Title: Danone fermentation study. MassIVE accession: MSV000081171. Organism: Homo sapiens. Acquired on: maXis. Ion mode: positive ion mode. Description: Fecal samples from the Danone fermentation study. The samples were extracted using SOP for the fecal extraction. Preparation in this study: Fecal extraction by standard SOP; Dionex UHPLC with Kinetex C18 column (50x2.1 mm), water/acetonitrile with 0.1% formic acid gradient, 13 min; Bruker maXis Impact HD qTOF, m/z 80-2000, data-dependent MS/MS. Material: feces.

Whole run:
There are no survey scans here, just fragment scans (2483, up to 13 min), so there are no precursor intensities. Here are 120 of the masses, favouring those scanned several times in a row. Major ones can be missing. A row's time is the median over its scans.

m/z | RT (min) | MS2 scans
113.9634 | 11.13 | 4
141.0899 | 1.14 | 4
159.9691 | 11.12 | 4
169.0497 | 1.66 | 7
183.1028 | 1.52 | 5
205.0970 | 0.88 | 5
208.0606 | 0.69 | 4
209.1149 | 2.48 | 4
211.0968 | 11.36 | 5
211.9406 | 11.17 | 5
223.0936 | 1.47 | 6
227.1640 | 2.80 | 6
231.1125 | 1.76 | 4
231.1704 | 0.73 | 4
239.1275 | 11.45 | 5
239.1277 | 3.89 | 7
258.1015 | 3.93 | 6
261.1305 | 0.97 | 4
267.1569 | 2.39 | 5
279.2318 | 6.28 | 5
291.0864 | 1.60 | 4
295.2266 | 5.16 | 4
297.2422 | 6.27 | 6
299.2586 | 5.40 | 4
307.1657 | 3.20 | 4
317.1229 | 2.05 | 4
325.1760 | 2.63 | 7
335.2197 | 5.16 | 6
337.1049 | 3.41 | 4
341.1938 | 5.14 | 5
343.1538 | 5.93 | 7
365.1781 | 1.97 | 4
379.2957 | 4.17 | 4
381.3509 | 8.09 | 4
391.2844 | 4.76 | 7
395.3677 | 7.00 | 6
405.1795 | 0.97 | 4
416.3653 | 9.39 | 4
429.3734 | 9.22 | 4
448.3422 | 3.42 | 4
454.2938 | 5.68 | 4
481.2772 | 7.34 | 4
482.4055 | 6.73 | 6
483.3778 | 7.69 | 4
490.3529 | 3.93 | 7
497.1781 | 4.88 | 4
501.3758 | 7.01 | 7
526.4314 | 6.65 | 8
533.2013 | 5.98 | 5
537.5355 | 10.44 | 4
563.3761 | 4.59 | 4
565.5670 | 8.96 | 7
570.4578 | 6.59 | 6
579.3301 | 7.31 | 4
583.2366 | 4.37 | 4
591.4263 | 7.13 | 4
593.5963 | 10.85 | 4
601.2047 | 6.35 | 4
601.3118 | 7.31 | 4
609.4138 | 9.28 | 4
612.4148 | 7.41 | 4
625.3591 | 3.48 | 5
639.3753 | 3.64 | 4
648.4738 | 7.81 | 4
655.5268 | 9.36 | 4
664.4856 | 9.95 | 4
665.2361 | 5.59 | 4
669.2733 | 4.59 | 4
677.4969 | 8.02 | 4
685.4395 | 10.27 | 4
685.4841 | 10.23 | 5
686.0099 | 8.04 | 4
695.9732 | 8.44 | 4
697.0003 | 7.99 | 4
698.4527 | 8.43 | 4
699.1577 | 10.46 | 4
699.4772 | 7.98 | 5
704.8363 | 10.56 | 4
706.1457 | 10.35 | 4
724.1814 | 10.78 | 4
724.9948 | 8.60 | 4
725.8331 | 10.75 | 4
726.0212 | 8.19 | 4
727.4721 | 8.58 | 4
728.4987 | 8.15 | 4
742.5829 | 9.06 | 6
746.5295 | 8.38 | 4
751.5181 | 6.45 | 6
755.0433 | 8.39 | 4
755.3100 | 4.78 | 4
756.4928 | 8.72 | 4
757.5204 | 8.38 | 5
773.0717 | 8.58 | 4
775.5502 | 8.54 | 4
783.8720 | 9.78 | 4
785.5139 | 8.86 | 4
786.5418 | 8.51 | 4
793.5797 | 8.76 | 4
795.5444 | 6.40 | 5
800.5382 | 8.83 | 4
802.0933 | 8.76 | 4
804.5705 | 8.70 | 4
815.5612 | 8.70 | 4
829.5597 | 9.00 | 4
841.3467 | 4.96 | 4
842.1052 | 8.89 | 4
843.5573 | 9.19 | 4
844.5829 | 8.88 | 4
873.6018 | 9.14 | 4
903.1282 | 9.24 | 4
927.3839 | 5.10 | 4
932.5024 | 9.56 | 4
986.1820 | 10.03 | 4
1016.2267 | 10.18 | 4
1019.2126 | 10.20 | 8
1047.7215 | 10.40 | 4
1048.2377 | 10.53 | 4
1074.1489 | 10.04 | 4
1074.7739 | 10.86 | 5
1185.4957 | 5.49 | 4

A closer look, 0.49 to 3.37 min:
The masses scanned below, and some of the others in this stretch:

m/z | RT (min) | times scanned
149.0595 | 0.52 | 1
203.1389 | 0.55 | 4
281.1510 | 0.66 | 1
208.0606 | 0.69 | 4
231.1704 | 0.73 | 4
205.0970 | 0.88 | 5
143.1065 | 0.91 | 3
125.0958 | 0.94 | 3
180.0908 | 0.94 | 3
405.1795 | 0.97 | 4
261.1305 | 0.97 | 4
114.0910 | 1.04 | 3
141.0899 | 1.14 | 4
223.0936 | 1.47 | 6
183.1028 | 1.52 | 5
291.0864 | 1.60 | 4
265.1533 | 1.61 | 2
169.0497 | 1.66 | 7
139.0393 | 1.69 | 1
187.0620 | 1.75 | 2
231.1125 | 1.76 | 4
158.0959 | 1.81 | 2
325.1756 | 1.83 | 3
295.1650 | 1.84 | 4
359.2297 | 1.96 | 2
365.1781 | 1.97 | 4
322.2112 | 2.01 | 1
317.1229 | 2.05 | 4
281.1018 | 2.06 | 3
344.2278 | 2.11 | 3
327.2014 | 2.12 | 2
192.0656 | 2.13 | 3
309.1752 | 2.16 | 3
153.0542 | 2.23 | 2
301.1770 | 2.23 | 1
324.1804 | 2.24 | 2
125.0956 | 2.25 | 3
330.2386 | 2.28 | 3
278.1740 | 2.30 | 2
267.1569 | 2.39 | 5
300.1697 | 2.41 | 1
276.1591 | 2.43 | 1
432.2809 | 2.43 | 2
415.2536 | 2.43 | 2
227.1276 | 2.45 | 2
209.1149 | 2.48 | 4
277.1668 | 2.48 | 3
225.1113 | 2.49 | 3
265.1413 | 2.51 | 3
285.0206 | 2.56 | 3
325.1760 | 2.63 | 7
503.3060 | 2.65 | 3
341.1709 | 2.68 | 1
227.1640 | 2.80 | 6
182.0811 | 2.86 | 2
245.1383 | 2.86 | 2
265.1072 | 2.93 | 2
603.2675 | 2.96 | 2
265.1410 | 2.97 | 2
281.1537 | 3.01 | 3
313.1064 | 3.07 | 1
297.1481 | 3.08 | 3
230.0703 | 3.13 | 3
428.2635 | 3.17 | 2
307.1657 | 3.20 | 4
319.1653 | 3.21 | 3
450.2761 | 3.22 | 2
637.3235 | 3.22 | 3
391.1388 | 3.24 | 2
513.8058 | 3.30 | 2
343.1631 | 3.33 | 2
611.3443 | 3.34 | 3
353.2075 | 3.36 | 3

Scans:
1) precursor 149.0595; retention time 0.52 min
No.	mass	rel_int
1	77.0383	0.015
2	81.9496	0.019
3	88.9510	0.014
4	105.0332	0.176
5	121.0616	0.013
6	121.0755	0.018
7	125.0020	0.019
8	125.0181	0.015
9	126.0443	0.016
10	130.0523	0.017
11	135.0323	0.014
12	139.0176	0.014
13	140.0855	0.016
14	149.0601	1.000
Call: Ion C9H9O2+, likely [M+H]+ of C9H8O2; structure open.
Chance of each structure for C9H8O2 [M+H]+: Cinnamic acid, O=C(O)C=Cc1ccccc1 0.39; Vinyl benzoate, C=COC(=O)c1ccccc1 0.04; not listed 0.57
Peaks: 149.0601 C9H9O2+ precursor; 105.0332 C7H5O+; 77.0383 C6H5+

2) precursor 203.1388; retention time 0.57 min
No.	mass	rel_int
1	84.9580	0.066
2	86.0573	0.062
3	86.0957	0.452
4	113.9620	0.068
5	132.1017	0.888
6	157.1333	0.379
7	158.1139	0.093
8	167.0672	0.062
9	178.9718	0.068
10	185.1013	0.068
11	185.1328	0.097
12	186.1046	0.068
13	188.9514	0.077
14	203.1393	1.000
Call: Ion C9H19N2O3+, likely [M+H]+ of C9H18N2O3; structure open. Class: Carboxylic acids and derivatives.
Chance of each structure for C9H18N2O3 [M+H]+: Ala-Leu, CC(C)CC(NC(=O)C(C)N)C(=O)O 0.35; Ala-Ile, CCC(C)C(NC(=O)C(C)N)C(=O)O 0.27; H-Beta-Ala-Leu-OH, CC(C)CC(NC(=O)CCN)C(=O)O 0.04; not listed 0.34
Peaks: 203.1393 C9H19N2O3+ precursor; 157.1333 C8H17N2O+; 132.1017 C6H14NO2+; 86.0957 C5H12N+

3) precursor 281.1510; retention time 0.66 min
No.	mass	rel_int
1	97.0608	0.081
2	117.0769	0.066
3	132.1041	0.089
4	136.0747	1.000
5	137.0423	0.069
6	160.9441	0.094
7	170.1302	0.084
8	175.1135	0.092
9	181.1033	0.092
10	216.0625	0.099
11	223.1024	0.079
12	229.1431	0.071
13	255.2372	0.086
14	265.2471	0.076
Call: Unknown.

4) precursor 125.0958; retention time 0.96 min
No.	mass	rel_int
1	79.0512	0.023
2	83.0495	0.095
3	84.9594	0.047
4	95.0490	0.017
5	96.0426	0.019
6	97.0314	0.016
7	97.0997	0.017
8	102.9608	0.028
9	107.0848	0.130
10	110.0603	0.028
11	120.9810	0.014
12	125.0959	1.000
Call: Ion formula C8H13O+; adduct and structure open.
Chance of each structure for C8H12O [M+H]+: 6-Methyl-3,5-heptadien-2-one, CC(=O)C=CC=C(C)C 0.11; 3,5,5-trimethyl-2-cyclopenten-1-one, CC1=CC(=O)C(C)(C)C1 0.04; 1-(5-methylcyclopenten-1-yl)ethanone, CC(=O)C1=CCCC1C 0.03; not listed 0.82
Peaks: 125.0959 C8H13O+ precursor; 107.0848 C8H11+; 95.0490 C6H7O+; 83.0495 C5H7O+

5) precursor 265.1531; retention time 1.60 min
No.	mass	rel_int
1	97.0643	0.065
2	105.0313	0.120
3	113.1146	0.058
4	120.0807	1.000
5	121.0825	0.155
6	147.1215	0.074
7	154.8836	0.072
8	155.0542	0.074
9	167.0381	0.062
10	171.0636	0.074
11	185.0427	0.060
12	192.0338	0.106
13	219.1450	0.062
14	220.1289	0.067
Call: Fragments with one fitting formula: 120.0807 C8H10N+. Commonly read as 120.0807 (phenylalanine immonium), though other structures fit.

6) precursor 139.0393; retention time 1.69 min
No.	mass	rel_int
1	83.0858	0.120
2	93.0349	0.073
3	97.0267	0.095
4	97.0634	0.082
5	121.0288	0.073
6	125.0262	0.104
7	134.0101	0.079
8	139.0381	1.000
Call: Ion C7H7O3+, likely [M+H]+ of C7H6O3; structure open.

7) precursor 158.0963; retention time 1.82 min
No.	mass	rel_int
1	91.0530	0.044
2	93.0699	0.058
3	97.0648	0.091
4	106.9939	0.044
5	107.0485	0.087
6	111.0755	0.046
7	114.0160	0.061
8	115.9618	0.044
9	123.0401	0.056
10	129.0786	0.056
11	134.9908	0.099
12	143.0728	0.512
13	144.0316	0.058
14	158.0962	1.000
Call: Ion C11H12N+, likely [M+H]+ of C11H11N; structure open.
Chance of each structure for C11H11N [M+H]+: 2,6-Dimethylquinoline, Cc1ccc2nc(C)ccc2c1 0.11; 2,7-dimethylquinoline, Cc1ccc2ccc(C)nc2c1 0.05; 4-methyl-1,3-dimethylideneisoindole, C=c1[nH]c(=C)c2c(C)cccc12 0.05; not listed 0.79
Peaks: 158.0962 C11H12N+ precursor; 143.0728 C10H9N+•; 93.0699 C7H9+

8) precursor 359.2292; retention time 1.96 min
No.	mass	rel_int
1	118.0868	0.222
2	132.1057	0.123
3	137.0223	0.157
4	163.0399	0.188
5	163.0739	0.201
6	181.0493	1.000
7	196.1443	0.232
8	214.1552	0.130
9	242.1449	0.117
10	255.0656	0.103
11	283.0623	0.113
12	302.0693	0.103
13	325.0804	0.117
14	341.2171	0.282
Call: Precursor loses H2O to 341.2171.

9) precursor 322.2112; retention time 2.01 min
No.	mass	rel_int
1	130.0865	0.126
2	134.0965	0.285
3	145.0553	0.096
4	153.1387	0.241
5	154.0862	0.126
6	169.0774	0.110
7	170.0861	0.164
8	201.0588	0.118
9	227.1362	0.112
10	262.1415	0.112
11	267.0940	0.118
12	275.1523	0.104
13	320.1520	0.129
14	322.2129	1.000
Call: Fragments with one fitting formula: 154.0862 C8H12NO2+, 153.1387 C9H17N2+, 134.0965 C9H12N+, 130.0865 C6H12NO2+.

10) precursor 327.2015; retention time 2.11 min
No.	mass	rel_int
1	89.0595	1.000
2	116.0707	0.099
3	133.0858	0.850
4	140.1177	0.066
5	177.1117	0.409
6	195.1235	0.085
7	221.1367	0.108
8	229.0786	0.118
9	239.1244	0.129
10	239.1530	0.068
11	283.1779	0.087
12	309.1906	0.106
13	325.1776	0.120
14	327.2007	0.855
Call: Tentatively heptaethylene glycol, OCCOCCOCCOCCOCCOCCOCCO (C14H30O8, [M+H]+). This scan alone may not settle the call.
Chance of each structure for C14H30O8 [M+H]+: heptaethylene glycol, OCCOCCOCCOCCOCCOCCOCCO 0.54; CCOC(O)COCCOCCOCCOCCOCCO 0.04; not listed 0.42
Peaks: 327.2007 C14H31O8+ precursor; 309.1906 C14H29O7+; 177.1117 C8H17O4+; 133.0858 C6H13O3+; 89.0595 C4H9O2+

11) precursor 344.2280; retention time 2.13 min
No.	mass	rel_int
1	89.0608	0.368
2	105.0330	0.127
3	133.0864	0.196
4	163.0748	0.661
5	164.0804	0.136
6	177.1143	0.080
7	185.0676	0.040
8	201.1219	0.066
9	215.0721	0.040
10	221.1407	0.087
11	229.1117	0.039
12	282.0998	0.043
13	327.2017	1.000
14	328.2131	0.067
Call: Comes out with scan 10, and together they fit one molecule, C14H30O8, as [M+H]+ there and [M+NH4]+ here. Likely heptaethylene glycol, OCCOCCOCCOCCOCCOCCOCCO (C14H30O8, [M+NH4]+). Class: Organooxygen compounds.
Chance of each structure for C14H30O8 [M+NH4]+: heptaethylene glycol, OCCOCCOCCOCCOCCOCCOCCO 0.89; not listed 0.11
Peaks: 327.2017 C14H31O8+; 163.0748 C10H11O2+; 133.0864 C6H13O3+; 105.0330 C7H5O+

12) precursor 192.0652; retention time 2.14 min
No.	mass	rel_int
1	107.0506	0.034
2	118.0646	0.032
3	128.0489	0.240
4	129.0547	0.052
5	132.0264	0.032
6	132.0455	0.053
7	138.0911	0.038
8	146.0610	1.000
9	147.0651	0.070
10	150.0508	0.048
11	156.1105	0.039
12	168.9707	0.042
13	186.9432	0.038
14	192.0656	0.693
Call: Ion formula C10H10NO3+; adduct and structure open. This scan alone may not settle the call.

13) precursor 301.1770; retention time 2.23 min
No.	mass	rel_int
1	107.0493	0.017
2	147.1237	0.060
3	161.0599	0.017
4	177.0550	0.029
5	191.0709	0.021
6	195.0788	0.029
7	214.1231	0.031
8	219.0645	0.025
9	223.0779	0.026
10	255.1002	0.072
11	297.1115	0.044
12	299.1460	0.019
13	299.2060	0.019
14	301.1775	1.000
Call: Fragments with one fitting formula: 147.1237 C5H15N4O+, 107.0493 C7H7O+.

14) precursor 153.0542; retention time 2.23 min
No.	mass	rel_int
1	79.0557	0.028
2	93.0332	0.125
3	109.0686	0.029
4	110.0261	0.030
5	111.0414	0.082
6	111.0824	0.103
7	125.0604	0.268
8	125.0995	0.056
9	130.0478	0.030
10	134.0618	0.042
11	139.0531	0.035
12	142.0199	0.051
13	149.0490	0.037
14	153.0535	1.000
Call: Ion C8H9O3+, likely [M+H]+ of C8H8O3; structure open.

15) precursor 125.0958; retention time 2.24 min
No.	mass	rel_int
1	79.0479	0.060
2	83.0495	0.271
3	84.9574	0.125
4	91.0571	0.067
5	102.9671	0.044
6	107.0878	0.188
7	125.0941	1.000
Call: Precursor loses C3H6 to 83.0495. Fragments with one fitting formula: 83.0495 C5H7O+.

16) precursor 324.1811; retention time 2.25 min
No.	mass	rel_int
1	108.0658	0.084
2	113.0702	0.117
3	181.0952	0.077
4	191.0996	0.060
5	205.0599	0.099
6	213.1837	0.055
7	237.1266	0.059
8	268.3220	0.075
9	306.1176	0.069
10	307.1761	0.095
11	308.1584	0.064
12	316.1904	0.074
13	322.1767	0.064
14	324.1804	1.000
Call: Best ion formula, uncertain: C17H26NO5+. This scan alone may not settle the call.

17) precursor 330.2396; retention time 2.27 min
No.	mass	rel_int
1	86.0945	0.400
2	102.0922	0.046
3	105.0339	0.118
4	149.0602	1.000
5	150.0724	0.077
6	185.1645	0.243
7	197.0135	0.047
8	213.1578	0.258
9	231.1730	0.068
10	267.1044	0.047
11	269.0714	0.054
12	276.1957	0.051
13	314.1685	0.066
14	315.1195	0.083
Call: Ion C16H32N3O4+, likely [M+H]+ of C16H31N3O4; structure open. This scan alone may not settle the call.
Peaks: 185.1645 C10H21N2O+; 149.0602 C9H9O2+; 105.0339 C7H5O+

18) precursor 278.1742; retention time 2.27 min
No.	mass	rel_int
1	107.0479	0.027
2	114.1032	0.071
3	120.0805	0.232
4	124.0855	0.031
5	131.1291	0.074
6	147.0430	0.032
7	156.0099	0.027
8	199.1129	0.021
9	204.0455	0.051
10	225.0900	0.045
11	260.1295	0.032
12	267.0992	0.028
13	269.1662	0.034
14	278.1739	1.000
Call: Best ion formula, uncertain: C16H24NO3+. This scan alone may not settle the call.

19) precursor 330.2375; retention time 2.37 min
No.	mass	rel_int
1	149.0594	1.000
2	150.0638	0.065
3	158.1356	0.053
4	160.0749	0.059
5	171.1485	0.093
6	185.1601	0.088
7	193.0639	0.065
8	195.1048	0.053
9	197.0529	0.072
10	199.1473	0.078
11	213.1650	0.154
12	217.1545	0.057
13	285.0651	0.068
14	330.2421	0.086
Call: Ion C16H32N3O4+, likely [M+H]+ of C16H31N3O4; structure open. This scan alone may not settle the call.
Chance of each structure for C16H31N3O4 [M+H]+: Val-Val-Ile, CCC(C)C(NC(=O)C(NC(=O)C(N)C(C)C)C(C)C)C(=O)O 0.06; Val-Val-Leu, CC(C)CC(NC(=O)C(NC(=O)C(N)C(C)C)C(C)C)C(=O)O 0.05; not listed 0.89
Peaks: 330.2421 C16H32N3O4+ precursor; 217.1545 C10H21N2O3+; 199.1473 C15H19+; 171.1485 C9H19N2O+; 160.0749 C10H10NO+; 149.0594 C9H9O2+

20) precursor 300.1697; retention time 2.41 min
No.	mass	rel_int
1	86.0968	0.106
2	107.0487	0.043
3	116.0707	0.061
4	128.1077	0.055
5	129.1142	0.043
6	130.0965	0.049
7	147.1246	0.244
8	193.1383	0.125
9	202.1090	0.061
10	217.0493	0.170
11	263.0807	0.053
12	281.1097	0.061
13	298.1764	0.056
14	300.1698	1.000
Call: Fragments with one fitting formula: 116.0707 C5H10NO2+, 107.0487 C7H7O+, 86.0968 C5H12N+. Commonly read as 86.0968 (leucine or isoleucine immonium), though other structures fit.

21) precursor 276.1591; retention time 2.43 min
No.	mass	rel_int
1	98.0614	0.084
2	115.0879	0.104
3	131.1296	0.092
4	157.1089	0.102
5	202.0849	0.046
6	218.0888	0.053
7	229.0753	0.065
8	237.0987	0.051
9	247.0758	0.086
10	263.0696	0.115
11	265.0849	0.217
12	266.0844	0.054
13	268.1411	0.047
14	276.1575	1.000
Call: Best ion formula, uncertain: C16H22NO3+.

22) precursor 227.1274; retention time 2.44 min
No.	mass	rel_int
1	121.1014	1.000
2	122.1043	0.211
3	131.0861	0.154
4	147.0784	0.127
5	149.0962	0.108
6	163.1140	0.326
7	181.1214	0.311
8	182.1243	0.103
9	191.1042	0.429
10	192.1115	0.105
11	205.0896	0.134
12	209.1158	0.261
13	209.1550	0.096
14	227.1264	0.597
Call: Ion formula C12H19O4+; adduct and structure open. This scan alone may not settle the call.

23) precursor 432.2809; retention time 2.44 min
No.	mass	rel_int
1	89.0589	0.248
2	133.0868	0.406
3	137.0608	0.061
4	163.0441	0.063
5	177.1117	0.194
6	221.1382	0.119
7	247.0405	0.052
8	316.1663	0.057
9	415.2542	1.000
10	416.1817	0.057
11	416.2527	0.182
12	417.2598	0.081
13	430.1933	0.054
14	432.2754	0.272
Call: Tentatively Nonaethylene glycol, OCCOCCOCCOCCOCCOCCOCCOCCOCCO (C18H38O10, [M+NH4]+). Another ion of the same compound would help confirm this.
Peaks: 432.2754 C18H42NO10+ precursor; 415.2542 C18H39O10+; 221.1382 C10H21O5+; 177.1117 C8H17O4+; 89.0589 C4H9O2+

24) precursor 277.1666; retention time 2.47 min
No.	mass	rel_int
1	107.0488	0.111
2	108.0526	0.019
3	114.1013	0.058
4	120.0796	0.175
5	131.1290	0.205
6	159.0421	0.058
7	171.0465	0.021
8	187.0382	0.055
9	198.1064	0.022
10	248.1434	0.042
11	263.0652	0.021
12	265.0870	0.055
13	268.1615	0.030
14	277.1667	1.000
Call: Fragments with one fitting formula: 131.1290 C5H15N4+.

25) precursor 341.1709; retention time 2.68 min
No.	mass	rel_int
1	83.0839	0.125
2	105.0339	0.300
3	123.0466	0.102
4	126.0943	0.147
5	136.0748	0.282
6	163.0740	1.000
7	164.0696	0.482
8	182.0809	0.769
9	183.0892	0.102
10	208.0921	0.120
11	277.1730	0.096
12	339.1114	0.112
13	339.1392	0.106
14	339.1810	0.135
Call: Best ion formula, uncertain: C16H25N2O6+. Another ion of the same compound would help confirm this.
Peaks: 183.0892 C9H13NO3+•; 182.0809 C9H12NO3+; 164.0696 C9H10NO2+; 136.0748 C8H10NO+; 105.0339 C7H5O+

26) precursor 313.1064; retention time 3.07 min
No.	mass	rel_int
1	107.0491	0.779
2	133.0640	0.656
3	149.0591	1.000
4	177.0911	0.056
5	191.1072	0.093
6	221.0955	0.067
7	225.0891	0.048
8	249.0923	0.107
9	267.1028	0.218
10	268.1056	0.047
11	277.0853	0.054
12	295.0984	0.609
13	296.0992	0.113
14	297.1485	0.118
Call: Ion C18H17O5+, likely [M+H]+ of C18H16O5; structure open.
Peaks: 277.0853 C18H13O3+; 221.0955 C16H13O+; 177.0911 C11H13O2+; 149.0591 C9H9O2+; 133.0640 C9H9O+; 107.0491 C7H7O+

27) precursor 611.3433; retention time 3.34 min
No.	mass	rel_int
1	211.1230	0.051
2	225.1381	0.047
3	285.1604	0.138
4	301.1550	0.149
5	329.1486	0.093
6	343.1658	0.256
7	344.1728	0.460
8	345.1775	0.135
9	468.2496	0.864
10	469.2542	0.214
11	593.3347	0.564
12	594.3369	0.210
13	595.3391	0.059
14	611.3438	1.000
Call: Ion C33H47N4O7+, likely [M+H]+ of C33H46N4O7; structure open.
Chance of each structure for C33H46N4O7 [M+H]+: CCC1C(C=C2NC(Cc3[nH]c(CC4NC(=O)C(C(C)O)=C4C)c(C)c3CCC(=O)O)=C(CCC(=O)O)C2C)NC(=O)C1C 0.06; CC=C1C(O)NC(Cc2[nH]c(C=c3[nH]c(=C(O)C4NC(=O)C(C)C4CC)c(C)c3CCC(=O)O)c(CCC(=O)O)c2C)C1C 0.06; not listed 0.88
Peaks: 611.3438 C33H47N4O7+ precursor; 593.3347 C33H45N4O6+; 468.2496 C26H34N3O5+; 344.1728 C19H24N2O4+•; 343.1658 C19H23N2O4+; 329.1486 C18H21N2O4+; 301.1550 C17H21N2O3+; 285.1604 C17H21N2O2+; 225.1381 C15H17N2+; 211.1230 C14H15N2+

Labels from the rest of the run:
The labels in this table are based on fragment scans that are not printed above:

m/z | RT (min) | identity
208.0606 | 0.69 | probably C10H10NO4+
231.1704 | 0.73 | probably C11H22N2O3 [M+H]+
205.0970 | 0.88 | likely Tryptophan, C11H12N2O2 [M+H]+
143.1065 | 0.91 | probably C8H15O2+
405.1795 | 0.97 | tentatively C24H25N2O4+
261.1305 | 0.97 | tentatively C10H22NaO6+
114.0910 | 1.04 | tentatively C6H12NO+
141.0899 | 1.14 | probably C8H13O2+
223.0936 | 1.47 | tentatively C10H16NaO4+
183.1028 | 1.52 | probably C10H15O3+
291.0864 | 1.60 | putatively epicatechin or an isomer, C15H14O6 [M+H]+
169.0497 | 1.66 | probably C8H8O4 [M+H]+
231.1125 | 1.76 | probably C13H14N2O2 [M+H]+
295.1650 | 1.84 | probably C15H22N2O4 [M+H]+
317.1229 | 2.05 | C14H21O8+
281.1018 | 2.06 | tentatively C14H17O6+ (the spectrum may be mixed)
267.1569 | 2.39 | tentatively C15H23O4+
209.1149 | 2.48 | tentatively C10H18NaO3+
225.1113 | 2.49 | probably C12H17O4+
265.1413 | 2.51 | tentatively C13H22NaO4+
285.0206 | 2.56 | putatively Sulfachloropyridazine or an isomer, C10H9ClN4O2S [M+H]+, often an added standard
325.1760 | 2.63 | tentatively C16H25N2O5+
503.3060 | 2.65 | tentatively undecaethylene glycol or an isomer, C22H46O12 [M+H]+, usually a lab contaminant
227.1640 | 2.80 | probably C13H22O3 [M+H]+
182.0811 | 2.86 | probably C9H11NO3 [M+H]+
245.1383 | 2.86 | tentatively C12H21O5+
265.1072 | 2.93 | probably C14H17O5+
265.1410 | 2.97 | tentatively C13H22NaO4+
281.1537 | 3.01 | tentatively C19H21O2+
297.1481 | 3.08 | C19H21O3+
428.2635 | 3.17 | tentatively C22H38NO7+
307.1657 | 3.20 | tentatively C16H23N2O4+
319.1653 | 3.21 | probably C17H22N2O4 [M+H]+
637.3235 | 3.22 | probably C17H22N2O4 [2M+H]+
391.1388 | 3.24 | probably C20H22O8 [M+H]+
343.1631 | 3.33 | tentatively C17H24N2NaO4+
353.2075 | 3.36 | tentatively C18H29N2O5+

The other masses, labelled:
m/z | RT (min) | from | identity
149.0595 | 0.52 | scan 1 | probably C9H8O2 [M+H]+
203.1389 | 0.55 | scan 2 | probably C9H18N2O3 [M+H]+
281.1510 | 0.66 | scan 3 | unlabelled
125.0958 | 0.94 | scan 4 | C8H13O+
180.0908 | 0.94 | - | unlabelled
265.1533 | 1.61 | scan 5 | unlabelled
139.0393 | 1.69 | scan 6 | probably C7H6O3 [M+H]+
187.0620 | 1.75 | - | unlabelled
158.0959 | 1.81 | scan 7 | probably C11H11N [M+H]+
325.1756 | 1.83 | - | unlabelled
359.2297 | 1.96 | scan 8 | unlabelled
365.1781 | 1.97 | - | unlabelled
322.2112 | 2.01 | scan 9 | unlabelled
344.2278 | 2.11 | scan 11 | likely heptaethylene glycol, C14H30O8 [M+NH4]+, usually a lab contaminant
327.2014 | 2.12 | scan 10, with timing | probably [M+H]+ of the molecule that gives 344.2278 (likely heptaethylene glycol), usually a lab contaminant
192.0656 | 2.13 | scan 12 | probably C10H10NO3+
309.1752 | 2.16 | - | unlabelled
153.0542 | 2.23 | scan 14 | probably C8H8O3 [M+H]+
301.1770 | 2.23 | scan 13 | unlabelled
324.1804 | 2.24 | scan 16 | tentatively C17H26NO5+
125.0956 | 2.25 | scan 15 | unlabelled
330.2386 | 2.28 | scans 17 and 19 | probably C16H31N3O4 [M+H]+
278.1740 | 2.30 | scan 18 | tentatively C16H24NO3+
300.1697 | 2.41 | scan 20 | unlabelled
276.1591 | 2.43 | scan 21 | tentatively C16H22NO3+
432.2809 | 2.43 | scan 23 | tentatively Nonaethylene glycol, C18H38O10 [M+NH4]+, usually a lab contaminant
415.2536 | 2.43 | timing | probably [M+H]+ of the molecule that gives 432.2809 (tentatively Nonaethylene glycol), usually a lab contaminant
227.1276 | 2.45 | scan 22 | probably C12H19O4+
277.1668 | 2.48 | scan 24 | unlabelled
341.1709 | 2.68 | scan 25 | tentatively C16H25N2O6+
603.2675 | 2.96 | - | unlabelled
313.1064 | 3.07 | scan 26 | probably C18H16O5 [M+H]+
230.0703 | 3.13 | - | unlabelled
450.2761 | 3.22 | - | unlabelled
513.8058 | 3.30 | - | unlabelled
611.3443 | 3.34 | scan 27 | probably C33H46N4O7 [M+H]+

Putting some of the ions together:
- At 2.11 min, 2 masses probably come from one molecule, likely heptaethylene glycol (C14H30O8), usually a lab contaminant: 344.2278 [M+NH4]+ and 327.2014 [M+H]+.
- At 2.43 min, 2 masses probably come from one molecule, tentatively Nonaethylene glycol (C18H38O10), usually a lab contaminant: 432.2809 [M+NH4]+ and 415.2536 [M+H]+.